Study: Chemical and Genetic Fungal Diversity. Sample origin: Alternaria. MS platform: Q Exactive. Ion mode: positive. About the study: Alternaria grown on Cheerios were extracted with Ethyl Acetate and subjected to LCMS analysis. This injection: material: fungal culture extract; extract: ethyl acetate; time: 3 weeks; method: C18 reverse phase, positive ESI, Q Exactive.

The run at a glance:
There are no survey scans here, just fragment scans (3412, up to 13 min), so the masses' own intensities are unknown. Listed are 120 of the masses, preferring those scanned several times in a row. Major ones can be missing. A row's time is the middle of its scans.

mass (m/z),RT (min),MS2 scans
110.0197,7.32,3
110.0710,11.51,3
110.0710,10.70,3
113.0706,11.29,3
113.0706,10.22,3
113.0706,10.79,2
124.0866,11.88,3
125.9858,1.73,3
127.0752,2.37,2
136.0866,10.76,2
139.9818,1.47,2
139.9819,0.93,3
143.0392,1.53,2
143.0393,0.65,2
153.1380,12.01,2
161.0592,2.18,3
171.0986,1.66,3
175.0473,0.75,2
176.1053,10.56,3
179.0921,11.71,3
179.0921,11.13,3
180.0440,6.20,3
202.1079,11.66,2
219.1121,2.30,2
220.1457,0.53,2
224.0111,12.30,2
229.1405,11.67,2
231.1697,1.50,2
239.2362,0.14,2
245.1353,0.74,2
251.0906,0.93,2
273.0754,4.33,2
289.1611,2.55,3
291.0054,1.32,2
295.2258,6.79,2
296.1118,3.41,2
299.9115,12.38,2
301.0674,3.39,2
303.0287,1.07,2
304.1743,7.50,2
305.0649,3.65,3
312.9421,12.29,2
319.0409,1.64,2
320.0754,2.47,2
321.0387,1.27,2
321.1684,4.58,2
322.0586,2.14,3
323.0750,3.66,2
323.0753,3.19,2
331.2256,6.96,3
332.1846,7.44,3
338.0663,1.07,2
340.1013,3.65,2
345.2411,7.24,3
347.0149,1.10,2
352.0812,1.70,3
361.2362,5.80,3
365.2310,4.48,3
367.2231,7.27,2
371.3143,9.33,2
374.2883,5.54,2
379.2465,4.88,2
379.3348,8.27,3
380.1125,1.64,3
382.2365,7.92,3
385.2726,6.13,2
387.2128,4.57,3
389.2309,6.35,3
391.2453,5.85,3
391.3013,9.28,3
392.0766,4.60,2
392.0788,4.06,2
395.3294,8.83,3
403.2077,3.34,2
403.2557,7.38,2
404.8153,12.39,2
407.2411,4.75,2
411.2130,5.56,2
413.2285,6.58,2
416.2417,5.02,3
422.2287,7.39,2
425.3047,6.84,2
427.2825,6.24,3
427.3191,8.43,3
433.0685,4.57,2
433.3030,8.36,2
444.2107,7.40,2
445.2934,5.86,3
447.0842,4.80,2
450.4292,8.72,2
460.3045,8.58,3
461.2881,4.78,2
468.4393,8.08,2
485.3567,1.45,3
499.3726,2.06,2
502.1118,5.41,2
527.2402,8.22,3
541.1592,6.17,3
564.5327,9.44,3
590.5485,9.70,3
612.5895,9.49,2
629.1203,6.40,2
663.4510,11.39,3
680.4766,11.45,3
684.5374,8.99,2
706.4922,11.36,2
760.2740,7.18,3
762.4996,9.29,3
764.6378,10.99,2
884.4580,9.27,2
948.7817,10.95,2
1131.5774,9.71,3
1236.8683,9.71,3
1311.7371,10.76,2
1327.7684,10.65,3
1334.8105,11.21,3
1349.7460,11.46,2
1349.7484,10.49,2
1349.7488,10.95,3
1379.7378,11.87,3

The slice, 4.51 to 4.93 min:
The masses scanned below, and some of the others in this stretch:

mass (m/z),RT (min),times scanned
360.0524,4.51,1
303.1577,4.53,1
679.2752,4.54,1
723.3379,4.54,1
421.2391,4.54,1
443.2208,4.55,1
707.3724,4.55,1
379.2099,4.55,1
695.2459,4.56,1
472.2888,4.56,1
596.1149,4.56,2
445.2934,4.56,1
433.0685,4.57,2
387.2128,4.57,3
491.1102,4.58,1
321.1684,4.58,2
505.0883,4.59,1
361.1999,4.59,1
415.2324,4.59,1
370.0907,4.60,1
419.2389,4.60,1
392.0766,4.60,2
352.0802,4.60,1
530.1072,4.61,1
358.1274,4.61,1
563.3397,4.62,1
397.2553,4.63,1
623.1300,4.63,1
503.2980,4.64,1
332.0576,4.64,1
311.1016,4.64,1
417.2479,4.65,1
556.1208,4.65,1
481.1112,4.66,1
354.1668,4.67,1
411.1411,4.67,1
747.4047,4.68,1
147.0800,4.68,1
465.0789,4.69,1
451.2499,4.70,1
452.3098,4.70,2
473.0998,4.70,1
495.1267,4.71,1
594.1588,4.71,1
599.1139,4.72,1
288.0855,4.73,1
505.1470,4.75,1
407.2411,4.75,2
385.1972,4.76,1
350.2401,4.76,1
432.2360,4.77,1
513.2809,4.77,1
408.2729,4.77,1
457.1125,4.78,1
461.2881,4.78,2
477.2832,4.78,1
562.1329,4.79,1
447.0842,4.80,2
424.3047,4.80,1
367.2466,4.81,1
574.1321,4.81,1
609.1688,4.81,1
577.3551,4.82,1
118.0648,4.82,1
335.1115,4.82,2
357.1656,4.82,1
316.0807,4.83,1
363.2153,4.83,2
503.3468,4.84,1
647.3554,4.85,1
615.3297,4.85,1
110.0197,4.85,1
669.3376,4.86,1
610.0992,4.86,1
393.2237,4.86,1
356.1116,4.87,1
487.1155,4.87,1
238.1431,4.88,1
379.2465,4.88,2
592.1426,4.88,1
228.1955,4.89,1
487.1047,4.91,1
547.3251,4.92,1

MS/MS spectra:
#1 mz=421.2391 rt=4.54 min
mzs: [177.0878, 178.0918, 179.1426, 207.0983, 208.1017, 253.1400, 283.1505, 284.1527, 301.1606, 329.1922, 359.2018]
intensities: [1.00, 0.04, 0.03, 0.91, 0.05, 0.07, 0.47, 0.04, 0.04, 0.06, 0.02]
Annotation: [M+H]+ of C16H32N6O7, probably COCOCN(COC)c1nc(N(COC)COC)nc(N(COC)COC)n1. (p = 0.76). Class: Organonitrogen compounds.
Assigned peaks: 329.1922 C13H25N6O4+ loss of C3H8O3; 301.1606 C11H21N6O4+; 207.0983 C8H11N6O+; 177.0878 C7H9N6+
Candidates for C16H32N6O7 [M+H]+, with the chance of each: COCOCN(COC)c1nc(N(COC)COC)nc(N(COC)COC)n1 (0.76); other (0.24)

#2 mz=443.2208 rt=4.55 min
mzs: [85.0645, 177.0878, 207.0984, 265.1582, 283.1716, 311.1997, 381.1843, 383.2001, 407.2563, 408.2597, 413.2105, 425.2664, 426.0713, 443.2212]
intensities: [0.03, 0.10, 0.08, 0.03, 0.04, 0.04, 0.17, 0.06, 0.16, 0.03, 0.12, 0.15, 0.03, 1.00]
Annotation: Comes out with scan 1, and together they fit one molecule, C16H32N6O7, as [M+H]+ there and [M+Na]+ here. [M+Na]+ of C16H32N6O7; a weak lead is COCOCN(COC)c1nc(N(COC)COC)nc(N(COC)COC)n1 or something close to it. (p = 0.51).
Assigned peaks: 443.2212 C16H32N6NaO7+ (precursor); 413.2105 C15H30N6NaO6+ loss of CH2O; 383.2001 C14H28N6NaO5+ loss of C2H4O2; 381.1843 C14H26N6NaO5+ loss of C2H6O2; 283.1716 C8H23N6O5+; 85.0645 C5H9O+
Candidates for C16H32N6O7 [M+Na]+, with the chance of each: COCOCN(COC)c1nc(N(COC)COC)nc(N(COC)COC)n1 (0.19); COCN(COC)c1nc(N(COC)COC)nc(N(COC)COCCO)n1 (in silico) (0.04); other (0.77)

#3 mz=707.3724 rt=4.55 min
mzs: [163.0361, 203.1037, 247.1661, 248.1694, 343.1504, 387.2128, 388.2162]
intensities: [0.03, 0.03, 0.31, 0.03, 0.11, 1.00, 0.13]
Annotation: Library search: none. Tentative formulas, best first: C39H56NaO10+, score 0.10.

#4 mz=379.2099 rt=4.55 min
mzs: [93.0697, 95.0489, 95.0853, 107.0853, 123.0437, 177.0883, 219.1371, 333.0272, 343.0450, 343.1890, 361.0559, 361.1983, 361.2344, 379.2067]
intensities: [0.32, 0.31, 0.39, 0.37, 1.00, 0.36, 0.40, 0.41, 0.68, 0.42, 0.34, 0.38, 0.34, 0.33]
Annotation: Likely formula C21H30O6 ([M+H]+, ion C21H31O6+). (p = 0.79).
Assigned peaks: 379.2067 C21H31O6+ (precursor); 343.1890 C21H27O4+ loss of 2 H2O; 219.1371 C14H19O2+; 123.0437 C7H7O2+; 107.0853 C8H11+; 95.0853 C7H11+; 95.0489 C6H7O+; 93.0697 C7H9+

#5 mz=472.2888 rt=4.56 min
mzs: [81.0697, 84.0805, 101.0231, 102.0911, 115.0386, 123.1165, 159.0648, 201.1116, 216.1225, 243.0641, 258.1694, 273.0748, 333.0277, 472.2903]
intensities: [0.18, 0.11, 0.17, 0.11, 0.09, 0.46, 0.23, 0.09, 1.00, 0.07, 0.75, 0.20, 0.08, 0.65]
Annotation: Best ion formula, uncertain: C24H42NO8+. This scan alone may not settle the call. (p = 0.78).
Assigned peaks: 472.2903 C24H42NO8+ (precursor); 258.1694 C13H24NO4+; 243.0641 C14H11O4+; 216.1225 C10H18NO4+; 201.1116 C10H17O4+; 159.0648 C7H11O4+; 123.1165 C9H15+; 115.0386 C5H7O3+; 102.0911 C5H12NO+; 101.0231 C4H5O3+; 84.0805 C5H10N+; 81.0697 C6H9+

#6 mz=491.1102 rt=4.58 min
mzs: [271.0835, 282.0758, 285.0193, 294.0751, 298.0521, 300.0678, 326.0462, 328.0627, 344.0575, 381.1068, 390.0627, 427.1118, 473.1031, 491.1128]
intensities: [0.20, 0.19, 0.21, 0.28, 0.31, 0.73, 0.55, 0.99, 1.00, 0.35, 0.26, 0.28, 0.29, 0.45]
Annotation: Probably not a sample metabolite as such: iron adduct ion, FeC15H33NO11S+. (p = 0.74)

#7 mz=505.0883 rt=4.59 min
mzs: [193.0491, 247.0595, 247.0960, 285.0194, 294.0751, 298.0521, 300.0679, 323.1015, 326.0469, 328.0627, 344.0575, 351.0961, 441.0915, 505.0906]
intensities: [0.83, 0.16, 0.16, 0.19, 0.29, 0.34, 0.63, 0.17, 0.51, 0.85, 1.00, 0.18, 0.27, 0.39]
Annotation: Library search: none. Formula: undetermined.

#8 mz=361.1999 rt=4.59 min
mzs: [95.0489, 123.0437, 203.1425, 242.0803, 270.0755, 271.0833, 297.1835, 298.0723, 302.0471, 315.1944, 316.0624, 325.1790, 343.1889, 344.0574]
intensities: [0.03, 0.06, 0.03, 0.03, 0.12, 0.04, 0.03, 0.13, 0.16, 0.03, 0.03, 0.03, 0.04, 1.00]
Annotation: Ion formula C21H29O5+; adduct and structure open. This scan alone may not settle the call. Some main peaks are unassigned, so the spectrum may be mixed.

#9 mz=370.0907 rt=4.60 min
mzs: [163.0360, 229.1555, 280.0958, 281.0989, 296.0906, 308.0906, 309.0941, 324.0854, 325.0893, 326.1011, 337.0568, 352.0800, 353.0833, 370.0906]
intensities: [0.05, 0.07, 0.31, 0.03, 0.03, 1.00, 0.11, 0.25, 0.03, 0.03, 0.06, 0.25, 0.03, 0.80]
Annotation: Likely formula C19H15NO7 ([M+H]+, ion C19H16NO7+). (p = 0.97).
Assigned peaks: 370.0906 C19H16NO7+ (precursor); 352.0800 C19H14NO6+ loss of H2O; 324.0854 C18H14NO5+ loss of CH2O2; 308.0906 C18H14NO4+ loss of CH2O3; 280.0958 C17H14NO3+ loss of C2H2O4

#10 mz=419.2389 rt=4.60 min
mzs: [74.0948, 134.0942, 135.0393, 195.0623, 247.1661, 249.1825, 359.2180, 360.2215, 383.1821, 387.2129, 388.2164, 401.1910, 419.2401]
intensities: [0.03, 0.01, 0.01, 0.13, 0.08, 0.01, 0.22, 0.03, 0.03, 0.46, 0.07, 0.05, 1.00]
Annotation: Best ion formula, uncertain: C22H36NaO6+. (p = 0.79).
Assigned peaks: 419.2401 C22H36NaO6+ (precursor); 387.2129 C21H32NaO5+ loss of CH4O; 359.2180 C20H32NaO4+ loss of C2H4O2; 247.1661 C14H24NaO2+; 195.0623 C8H12NaO4+

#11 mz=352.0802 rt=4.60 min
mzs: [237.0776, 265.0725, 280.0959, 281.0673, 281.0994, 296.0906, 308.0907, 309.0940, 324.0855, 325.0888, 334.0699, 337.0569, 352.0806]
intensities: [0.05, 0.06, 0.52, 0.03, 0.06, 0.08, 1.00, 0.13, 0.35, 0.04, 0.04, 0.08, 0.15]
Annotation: Comes out with scan 9, and the two masses fit one molecule, C19H15NO7, as [M+H]+ there and [M+H-H2O]+ here. So this ion is probably C19H14NO6+.
Assigned peaks: 352.0806 C19H14NO6+ (precursor); 324.0855 C18H14NO5+ loss of CO; 308.0907 C18H14NO4+ loss of CO2; 296.0906 C17H14NO4+ loss of C2O2; 280.0959 C17H14NO3+ loss of C2O3

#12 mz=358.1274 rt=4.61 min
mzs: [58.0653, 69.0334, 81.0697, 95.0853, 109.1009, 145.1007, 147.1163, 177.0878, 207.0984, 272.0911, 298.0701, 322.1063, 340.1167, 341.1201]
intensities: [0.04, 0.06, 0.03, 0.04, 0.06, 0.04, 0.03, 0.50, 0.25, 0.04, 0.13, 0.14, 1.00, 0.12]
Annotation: Best ion formula, uncertain: C19H20NO6+. (p = 0.51).
Assigned peaks: 340.1167 C19H18NO5+ loss of H2O; 322.1063 C19H16NO4+ loss of 2 H2O; 298.0701 C16H12NO5+ loss of C3H8O; 272.0911 C15H14NO4+ loss of C4H6O2; 109.1009 C8H13+; 69.0334 C4H5O+

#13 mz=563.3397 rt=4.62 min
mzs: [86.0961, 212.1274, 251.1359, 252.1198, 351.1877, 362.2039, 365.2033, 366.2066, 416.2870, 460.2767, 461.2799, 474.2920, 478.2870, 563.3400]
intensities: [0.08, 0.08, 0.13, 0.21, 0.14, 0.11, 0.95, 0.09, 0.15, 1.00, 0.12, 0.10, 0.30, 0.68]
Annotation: Likely formula C27H48N4O7 ([M+Na]+, ion C27H48N4NaO7+). (p = 0.81).
Assigned peaks: 563.3400 C27H48N4NaO7+ (precursor); 478.2870 C23H41N3NaO6+ loss of C4H7NO; 474.2920 C24H41N3NaO5+ loss of C3H7NO2; 460.2767 C23H39N3NaO5+; 416.2870 C22H39N3NaO3+; 362.2039 C17H29N3NaO4+; 252.1198 C11H19NNaO4+; 251.1359 C11H20N2NaO3+; 212.1274 C11H18NO3+; 86.0961 C5H12N+

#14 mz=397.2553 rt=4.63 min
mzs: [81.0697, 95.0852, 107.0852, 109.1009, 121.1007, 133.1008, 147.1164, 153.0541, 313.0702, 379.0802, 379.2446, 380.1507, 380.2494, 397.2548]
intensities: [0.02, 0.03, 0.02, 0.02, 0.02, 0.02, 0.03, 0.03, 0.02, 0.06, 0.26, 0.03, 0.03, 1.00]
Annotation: Likely formula C20H38O6 ([M+Na]+, ion C20H38NaO6+). (p = 0.88). Class: Prenol lipids.
Assigned peaks: 397.2548 C20H38NaO6+ (precursor); 379.2446 C20H36NaO5+ loss of H2O; 153.0541 C8H9O3+; 147.1164 C11H15+; 133.1008 C10H13+; 121.1007 C9H13+; 109.1009 C8H13+; 107.0852 C8H11+; 95.0852 C7H11+; 81.0697 C6H9+

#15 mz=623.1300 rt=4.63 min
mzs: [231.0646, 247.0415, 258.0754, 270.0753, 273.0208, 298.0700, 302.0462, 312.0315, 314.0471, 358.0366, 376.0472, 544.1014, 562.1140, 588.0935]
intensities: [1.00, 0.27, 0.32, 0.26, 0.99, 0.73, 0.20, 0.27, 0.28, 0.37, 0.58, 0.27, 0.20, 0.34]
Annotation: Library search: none. Formula: undetermined. Neutral losses: H2O + NH3 to 588.0935.

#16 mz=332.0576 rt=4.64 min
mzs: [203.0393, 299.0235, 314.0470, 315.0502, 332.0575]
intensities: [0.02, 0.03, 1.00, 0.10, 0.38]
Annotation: Best ion formula, uncertain: C16H14NO5S+. (p = 0.51).
Assigned peaks: 332.0575 C16H14NO5S+ (precursor); 314.0470 C16H12NO4S+ loss of H2O
Candidates for C16H13NO5S [M+H]+, with the chance of each: Altenusinoide B, COc1cc(O)c(C(=O)O)c(-c2cc(O)c3ncsc3c2C)c1 (0.17); Altenusinoide A, COc1cc(O)c(C(=O)O)c(-c2c(C)cc(O)c3ncsc23)c1 (0.10); other (0.73)

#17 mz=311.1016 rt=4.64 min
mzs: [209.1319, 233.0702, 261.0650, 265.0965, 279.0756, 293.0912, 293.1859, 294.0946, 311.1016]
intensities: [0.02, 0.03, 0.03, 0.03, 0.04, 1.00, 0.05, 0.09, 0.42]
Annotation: Likely formula C17H14N2O4 ([M+H]+, ion C17H15N2O4+). (p = 0.84).
Assigned peaks: 311.1016 C17H15N2O4+ (precursor); 293.0912 C17H13N2O3+ loss of H2O
Candidates for C17H14N2O4 [M+H]+, with the chance of each: COc1cc(C=Cc2nc3c(C(=O)O)cccc3[nH]2)ccc1O (0.41); other (0.59)

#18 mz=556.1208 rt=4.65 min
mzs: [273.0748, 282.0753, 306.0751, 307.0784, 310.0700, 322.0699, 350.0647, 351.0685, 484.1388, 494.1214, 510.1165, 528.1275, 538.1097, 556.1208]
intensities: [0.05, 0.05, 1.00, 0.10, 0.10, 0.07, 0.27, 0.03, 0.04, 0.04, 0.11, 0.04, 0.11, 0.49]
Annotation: Level 4: C20H19F2N7O10 | [M+H]+.
Assigned peaks: 556.1208 C20H20F2N7O10+ (precursor); 538.1097 C20H18F2N7O9+ loss of H2O; 528.1275 C19H20F2N7O9+ loss of CO; 510.1165 C19H18F2N7O8+ loss of CH2O2

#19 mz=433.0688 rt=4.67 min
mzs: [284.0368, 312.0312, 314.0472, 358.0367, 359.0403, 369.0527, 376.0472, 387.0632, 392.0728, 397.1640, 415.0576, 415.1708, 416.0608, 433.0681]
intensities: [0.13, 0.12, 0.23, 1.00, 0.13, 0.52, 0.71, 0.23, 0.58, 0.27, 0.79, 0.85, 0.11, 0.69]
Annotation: Likely formula C19H16N2O8S ([M+H]+, ion C19H17N2O8S+). This scan alone may not settle the call. (p = 0.72).
Assigned peaks: 433.0681 C19H17N2O8S+ (precursor); 415.0576 C19H15N2O7S+ loss of H2O; 387.0632 C18H15N2O6S+ loss of CH2O2; 376.0472 C17H14NO7S+ loss of C2H3NO; 369.0527 C18H13N2O5S+ loss of CH2O2 + H2O; 358.0367 C17H12NO6S+ loss of C2H5NO2; 314.0472 C16H12NO4S+; 312.0312 C16H10NO4S+; 284.0368 C15H10NO3S+

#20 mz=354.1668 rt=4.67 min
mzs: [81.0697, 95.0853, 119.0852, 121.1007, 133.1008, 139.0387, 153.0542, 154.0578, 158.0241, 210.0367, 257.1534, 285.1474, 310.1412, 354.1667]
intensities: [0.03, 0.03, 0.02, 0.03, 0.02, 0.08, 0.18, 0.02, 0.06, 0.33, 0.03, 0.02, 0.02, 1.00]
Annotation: Best ion formula, uncertain: C19H25NNaO4+. Another ion of the same compound would help confirm this. (p = 0.81).
Assigned peaks: 354.1667 C19H25NNaO4+ (precursor); 310.1412 C17H21NNaO3+ loss of C2H4O; 285.1474 C18H21O3+ loss of CH4NNaO; 257.1534 C17H21O2+ loss of C2H4NNaO2; 153.0542 C8H9O3+; 139.0387 C7H7O3+; 133.1008 C10H13+; 121.1007 C9H13+; 119.0852 C9H11+; 95.0853 C7H11+; 81.0697 C6H9+

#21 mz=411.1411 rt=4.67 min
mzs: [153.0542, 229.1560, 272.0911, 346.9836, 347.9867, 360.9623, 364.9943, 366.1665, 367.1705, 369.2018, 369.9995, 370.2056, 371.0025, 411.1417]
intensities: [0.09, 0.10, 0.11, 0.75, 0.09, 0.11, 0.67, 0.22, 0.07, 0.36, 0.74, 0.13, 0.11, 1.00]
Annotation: Best ion formula, uncertain: C23H23O7+. This scan alone may not settle the call. Some main peaks are unassigned, so the spectrum may be mixed.

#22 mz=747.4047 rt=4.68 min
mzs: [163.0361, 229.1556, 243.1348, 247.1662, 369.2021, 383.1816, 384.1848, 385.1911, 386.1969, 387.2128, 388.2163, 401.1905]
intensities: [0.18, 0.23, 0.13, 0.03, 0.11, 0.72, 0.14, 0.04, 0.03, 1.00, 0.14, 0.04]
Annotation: Best ion formula, uncertain: C42H60NaO10+. (p = 0.58).
Assigned peaks: 387.2128 C21H32NaO5+; 383.1816 C21H28NaO5+; 369.2021 C21H30NaO4+; 243.1348 C14H20NaO2+; 229.1556 C14H22NaO+; 163.0361 C7H8NaO3+

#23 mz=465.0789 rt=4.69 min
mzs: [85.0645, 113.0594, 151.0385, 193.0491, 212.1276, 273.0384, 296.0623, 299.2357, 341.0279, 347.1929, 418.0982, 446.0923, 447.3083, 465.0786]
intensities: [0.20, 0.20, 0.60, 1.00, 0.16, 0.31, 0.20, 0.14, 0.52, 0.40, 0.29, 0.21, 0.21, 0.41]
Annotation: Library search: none. Formula: undetermined. Low-mass fragments fit 113.0594 C6H9O2+, 85.0645 C5H9O+.

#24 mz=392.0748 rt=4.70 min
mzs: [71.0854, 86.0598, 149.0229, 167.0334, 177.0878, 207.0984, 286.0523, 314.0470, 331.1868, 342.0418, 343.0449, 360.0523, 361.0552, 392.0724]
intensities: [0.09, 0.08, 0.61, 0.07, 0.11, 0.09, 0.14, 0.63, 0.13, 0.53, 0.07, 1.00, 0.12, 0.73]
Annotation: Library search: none. Formula: undetermined. Low-mass fragments fit 86.0598 C4H8NO+, 71.0854 C5H11+.

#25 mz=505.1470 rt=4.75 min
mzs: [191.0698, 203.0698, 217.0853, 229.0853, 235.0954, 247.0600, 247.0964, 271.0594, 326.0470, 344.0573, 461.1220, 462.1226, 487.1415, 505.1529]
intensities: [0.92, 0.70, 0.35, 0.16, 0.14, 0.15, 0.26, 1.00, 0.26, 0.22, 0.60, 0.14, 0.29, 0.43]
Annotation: Best ion formula, uncertain: C28H25O9+. (p = 0.51).
Assigned peaks: 505.1529 C28H25O9+ (precursor); 461.1220 C26H21O8+ loss of C2H4O; 271.0594 C15H11O5+; 247.0964 C14H15O4+; 247.0600 C13H11O5+; 235.0954 C13H15O4+; 229.0853 C14H13O3+; 217.0853 C13H13O3+; 203.0698 C12H11O3+; 191.0698 C11H11O3+

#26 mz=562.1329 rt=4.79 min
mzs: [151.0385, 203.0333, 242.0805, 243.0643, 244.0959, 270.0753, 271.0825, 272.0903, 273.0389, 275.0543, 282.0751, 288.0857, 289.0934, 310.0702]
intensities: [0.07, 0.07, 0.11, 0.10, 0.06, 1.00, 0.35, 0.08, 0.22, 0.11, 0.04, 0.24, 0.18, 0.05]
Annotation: Likely formula C29H23NO11 ([M+H]+, ion C29H24NO11+). (p = 0.74).
Assigned peaks: 310.0702 C17H12NO5+; 289.0934 C15H15NO5+•; 288.0857 C15H14NO5+; 282.0751 C16H12NO4+; 275.0543 C14H11O6+; 273.0389 C14H9O6+; 272.0903 C15H14NO4+; 271.0825 C15H13NO4+•; 270.0753 C15H12NO4+; 244.0959 C14H14NO3+; 243.0643 C14H11O4+; 242.0805 C14H12NO3+; 203.0333 C11H7O4+; 151.0385 C8H7O3+

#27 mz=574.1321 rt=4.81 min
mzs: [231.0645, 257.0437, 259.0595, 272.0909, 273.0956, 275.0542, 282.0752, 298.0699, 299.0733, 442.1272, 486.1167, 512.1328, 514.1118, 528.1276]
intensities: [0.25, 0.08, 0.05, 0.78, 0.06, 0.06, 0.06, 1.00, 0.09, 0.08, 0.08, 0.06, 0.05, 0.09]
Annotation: Likely formula C30H23NO11 ([M+H]+, ion C30H24NO11+). (p = 1.00).
Assigned peaks: 528.1276 C29H22NO9+ loss of CH2O2; 514.1118 C28H20NO9+ loss of C2H4O2; 512.1328 C29H22NO8+ loss of CH2O3; 486.1167 C27H20NO8+ loss of C3H4O3; 442.1272 C26H20NO6+; 298.0699 C16H12NO5+; 282.0752 C16H12NO4+; 275.0542 C14H11O6+; 272.0909 C15H14NO4+; 259.0595 C14H11O5+; 257.0437 C14H9O5+; 231.0645 C13H11O4+

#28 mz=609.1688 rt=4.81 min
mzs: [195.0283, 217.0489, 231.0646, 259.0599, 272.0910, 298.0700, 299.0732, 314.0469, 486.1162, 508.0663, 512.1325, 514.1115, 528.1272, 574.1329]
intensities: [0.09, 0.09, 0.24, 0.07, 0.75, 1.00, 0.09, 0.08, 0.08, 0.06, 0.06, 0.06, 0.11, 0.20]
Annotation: Best ion formula, uncertain: C30H29N2O12+. Another ion of the same compound would help confirm this. (p = 0.86).
Assigned peaks: 574.1329 C30H24NO11+ loss of H2O + NH3; 528.1272 C29H22NO9+; 514.1115 C28H20NO9+; 512.1325 C29H22NO8+; 486.1162 C27H20NO8+; 298.0700 C16H12NO5+; 272.0910 C15H14NO4+; 259.0599 C14H11O5+; 231.0646 C13H11O4+; 217.0489 C12H9O4+; 195.0283 C9H7O5+

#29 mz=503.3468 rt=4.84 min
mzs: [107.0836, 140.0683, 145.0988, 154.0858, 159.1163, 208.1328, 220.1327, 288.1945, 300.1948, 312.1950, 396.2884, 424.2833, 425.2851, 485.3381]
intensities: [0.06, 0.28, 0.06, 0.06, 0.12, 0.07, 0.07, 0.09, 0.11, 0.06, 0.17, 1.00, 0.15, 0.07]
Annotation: Ion formula C29H47N2O5+; adduct and structure open. (p = 0.94).
Assigned peaks: 424.2833 C27H38NO3+; 396.2884 C26H38NO2+; 312.1950 C20H26NO2+; 300.1948 C19H26NO2+; 288.1945 C18H26NO2+; 220.1327 C13H18NO2+; 208.1328 C12H18NO2+; 159.1163 C12H15+; 154.0858 C8H12NO2+

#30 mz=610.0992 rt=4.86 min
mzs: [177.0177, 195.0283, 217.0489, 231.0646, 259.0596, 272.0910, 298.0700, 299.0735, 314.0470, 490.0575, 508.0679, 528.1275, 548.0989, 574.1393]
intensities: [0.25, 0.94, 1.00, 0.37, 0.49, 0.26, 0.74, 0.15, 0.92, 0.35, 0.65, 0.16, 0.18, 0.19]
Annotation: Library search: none. Tentative formulas, best first: C29H24NO12S+, score 0.55. If C29H24NO12S+: assigned ions: 548.0989 C28H22NO9S+, 528.1275 C29H22NO9+, 508.0679 C25H18NO9S+, 490.0575 C25H16NO8S+, 314.0470 C16H12NO4S+, 298.0700 C16H12NO5+, 272.0910 C15H14NO4+, 259.0596 C14H11O5+, 231.0646 C13H11O4+, 217.0489 C12H9O4+, 195.0283 C9H7O5+, 177.0177 C9H5O4+.

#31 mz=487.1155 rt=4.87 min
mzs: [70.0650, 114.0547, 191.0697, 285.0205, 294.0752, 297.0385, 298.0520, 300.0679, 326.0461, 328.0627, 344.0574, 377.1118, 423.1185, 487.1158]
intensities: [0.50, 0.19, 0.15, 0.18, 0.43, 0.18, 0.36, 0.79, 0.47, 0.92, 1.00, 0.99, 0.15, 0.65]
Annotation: Probably not a sample metabolite as such: iron adduct ion, FeC16H33NO10S+. (p = 0.54)

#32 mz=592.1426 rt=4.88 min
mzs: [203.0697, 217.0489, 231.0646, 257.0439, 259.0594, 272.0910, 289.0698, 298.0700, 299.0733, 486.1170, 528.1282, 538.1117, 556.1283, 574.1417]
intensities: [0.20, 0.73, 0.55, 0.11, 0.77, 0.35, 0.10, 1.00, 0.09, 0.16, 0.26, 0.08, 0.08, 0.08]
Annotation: Likely formula C30H25NO12 ([M+H]+, ion C30H26NO12+). (p = 0.98).
Assigned peaks: 538.1117 C30H20NO9+ loss of 3 H2O; 528.1282 C29H22NO9+ loss of CH2O2 + H2O; 486.1170 C27H20NO8+; 298.0700 C16H12NO5+; 289.0698 C15H13O6+; 272.0910 C15H14NO4+; 259.0594 C14H11O5+; 257.0439 C14H9O5+; 231.0646 C13H11O4+; 217.0489 C12H9O4+; 203.0697 C12H11O3+

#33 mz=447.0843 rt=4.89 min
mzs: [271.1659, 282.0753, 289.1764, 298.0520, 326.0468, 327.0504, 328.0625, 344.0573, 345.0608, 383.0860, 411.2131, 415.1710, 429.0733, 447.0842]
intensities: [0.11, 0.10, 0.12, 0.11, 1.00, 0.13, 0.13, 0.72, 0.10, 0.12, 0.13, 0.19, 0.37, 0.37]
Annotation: Likely formula C20H18N2O8S ([M+H]+, ion C20H19N2O8S+). (p = 0.97).
Assigned peaks: 447.0842 C20H19N2O8S+ (precursor); 429.0733 C20H17N2O7S+ loss of H2O; 383.0860 C19H15N2O7+ loss of CH4OS; 344.0573 C17H14NO5S+; 328.0625 C17H14NO4S+; 326.0468 C17H12NO4S+; 298.0520 C16H12NO3S+; 282.0753 C16H12NO4+

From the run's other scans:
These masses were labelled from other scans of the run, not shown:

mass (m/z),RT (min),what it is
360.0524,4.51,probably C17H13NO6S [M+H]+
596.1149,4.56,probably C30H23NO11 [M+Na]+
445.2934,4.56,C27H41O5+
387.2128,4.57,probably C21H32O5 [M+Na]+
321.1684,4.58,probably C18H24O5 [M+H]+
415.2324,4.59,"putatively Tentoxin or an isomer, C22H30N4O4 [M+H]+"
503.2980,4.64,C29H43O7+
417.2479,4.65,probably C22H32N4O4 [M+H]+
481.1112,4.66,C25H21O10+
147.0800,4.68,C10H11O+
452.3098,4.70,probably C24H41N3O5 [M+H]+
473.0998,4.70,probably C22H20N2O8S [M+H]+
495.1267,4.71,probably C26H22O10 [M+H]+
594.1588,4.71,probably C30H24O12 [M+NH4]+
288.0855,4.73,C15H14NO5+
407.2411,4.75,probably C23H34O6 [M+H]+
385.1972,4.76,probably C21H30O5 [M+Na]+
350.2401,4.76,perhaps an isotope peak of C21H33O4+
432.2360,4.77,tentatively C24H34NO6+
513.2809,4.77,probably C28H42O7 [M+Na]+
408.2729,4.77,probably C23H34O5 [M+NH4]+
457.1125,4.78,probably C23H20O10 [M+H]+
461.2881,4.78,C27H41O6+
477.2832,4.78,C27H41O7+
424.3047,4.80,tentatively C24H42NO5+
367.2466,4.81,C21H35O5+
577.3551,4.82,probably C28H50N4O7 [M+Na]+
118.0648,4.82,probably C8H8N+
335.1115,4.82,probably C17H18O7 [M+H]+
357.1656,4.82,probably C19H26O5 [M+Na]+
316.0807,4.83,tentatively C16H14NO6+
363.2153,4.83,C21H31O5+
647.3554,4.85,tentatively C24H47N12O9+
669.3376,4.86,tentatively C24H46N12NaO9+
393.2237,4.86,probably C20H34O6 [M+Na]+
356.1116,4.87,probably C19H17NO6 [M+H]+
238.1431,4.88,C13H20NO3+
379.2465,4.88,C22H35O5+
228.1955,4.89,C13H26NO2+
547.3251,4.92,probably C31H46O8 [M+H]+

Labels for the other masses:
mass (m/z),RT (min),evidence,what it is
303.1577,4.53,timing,probably [M+H-H2O]+ of the molecule that gives 321.1684 (C18H24O5)
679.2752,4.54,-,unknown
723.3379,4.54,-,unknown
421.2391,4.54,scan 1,"likely COCOCN(COC)c1nc(N(COC)COC)nc(N(COC)COC)n1, C16H32N6O7 [M+H]+, usually a lab contaminant"
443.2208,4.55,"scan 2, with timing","probably [M+Na]+ of the molecule that gives 421.2391 (likely COCOCN(COC)c1nc(N(COC)COC)nc(N(COC)COC)n1), usually a lab contaminant"
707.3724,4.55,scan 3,unknown
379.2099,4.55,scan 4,probably C21H30O6 [M+H]+
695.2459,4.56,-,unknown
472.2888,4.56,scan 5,tentatively C24H42NO8+
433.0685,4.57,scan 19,probably C19H16N2O8S [M+H]+
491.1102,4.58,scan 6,probably an iron adduct ion
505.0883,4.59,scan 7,unknown
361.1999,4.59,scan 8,probably C21H29O5+ (the spectrum may be mixed)
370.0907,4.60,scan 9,probably C19H15NO7 [M+H]+
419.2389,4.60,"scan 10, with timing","tentatively C22H36NaO6+, though it may just be [M+2Na-H]+ of the molecule that gives 397.2553 (C20H38O6)"
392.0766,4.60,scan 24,unknown
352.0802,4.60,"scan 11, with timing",probably [M+H-H2O]+ of the molecule that gives 370.0907 (C19H15NO7)
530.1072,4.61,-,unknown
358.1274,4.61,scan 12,tentatively C19H20NO6+
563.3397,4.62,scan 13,probably C27H48N4O7 [M+Na]+
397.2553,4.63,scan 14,probably C20H38O6 [M+Na]+
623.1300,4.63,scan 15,unknown
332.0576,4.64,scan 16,tentatively C16H14NO5S+
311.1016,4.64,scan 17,probably C17H14N2O4 [M+H]+
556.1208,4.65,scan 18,probably C20H19F2N7O10 [M+H]+
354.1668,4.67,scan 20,tentatively C19H25NNaO4+
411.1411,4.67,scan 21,tentatively C23H23O7+ (the spectrum may be mixed)
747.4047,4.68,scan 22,tentatively C42H60NaO10+
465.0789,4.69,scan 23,unknown
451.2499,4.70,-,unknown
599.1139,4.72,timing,probably [M+Na]+ of the molecule that gives 594.1588 (C30H24O12)
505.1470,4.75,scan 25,tentatively C28H25O9+
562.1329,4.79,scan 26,probably C29H23NO11 [M+H]+
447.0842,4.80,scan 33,probably C20H18N2O8S [M+H]+
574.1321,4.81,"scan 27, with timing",probably [M+H-H2O]+ of the molecule that gives 592.1426 (C30H25NO12)
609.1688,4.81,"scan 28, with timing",probably [M+NH4]+ of the molecule that gives 592.1426 (C30H25NO12)
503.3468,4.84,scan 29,C29H47N2O5+
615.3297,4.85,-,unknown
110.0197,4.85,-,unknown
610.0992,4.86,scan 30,unknown
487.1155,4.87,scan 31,probably an iron adduct ion
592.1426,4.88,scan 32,probably C30H25NO12 [M+H]+
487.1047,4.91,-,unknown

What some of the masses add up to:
- At 4.54 min, 2 masses probably come from one molecule, likely COCOCN(COC)c1nc(N(COC)COC)nc(N(COC)COC)n1 (C16H32N6O7), usually a lab contaminant: 421.2391 [M+H]+ and 443.2208 [M+Na]+.
- At 4.58 min, 2 masses probably come from one molecule, C18H24O5: 321.1684 [M+H]+ and 303.1577 [M+H-H2O]+.
- At 4.60 min, 2 masses probably come from one molecule, C19H15NO7: 370.0907 [M+H]+ and 352.0802 [M+H-H2O]+.
- At 4.71 min, 2 masses probably come from one molecule, C30H24O12: 594.1588 [M+NH4]+ and 599.1139 [M+Na]+.
- At 4.88 min, 3 masses probably come from one molecule, C30H25NO12: 592.1426 [M+H]+, 609.1688 [M+NH4]+ and 574.1321 [M+H-H2O]+.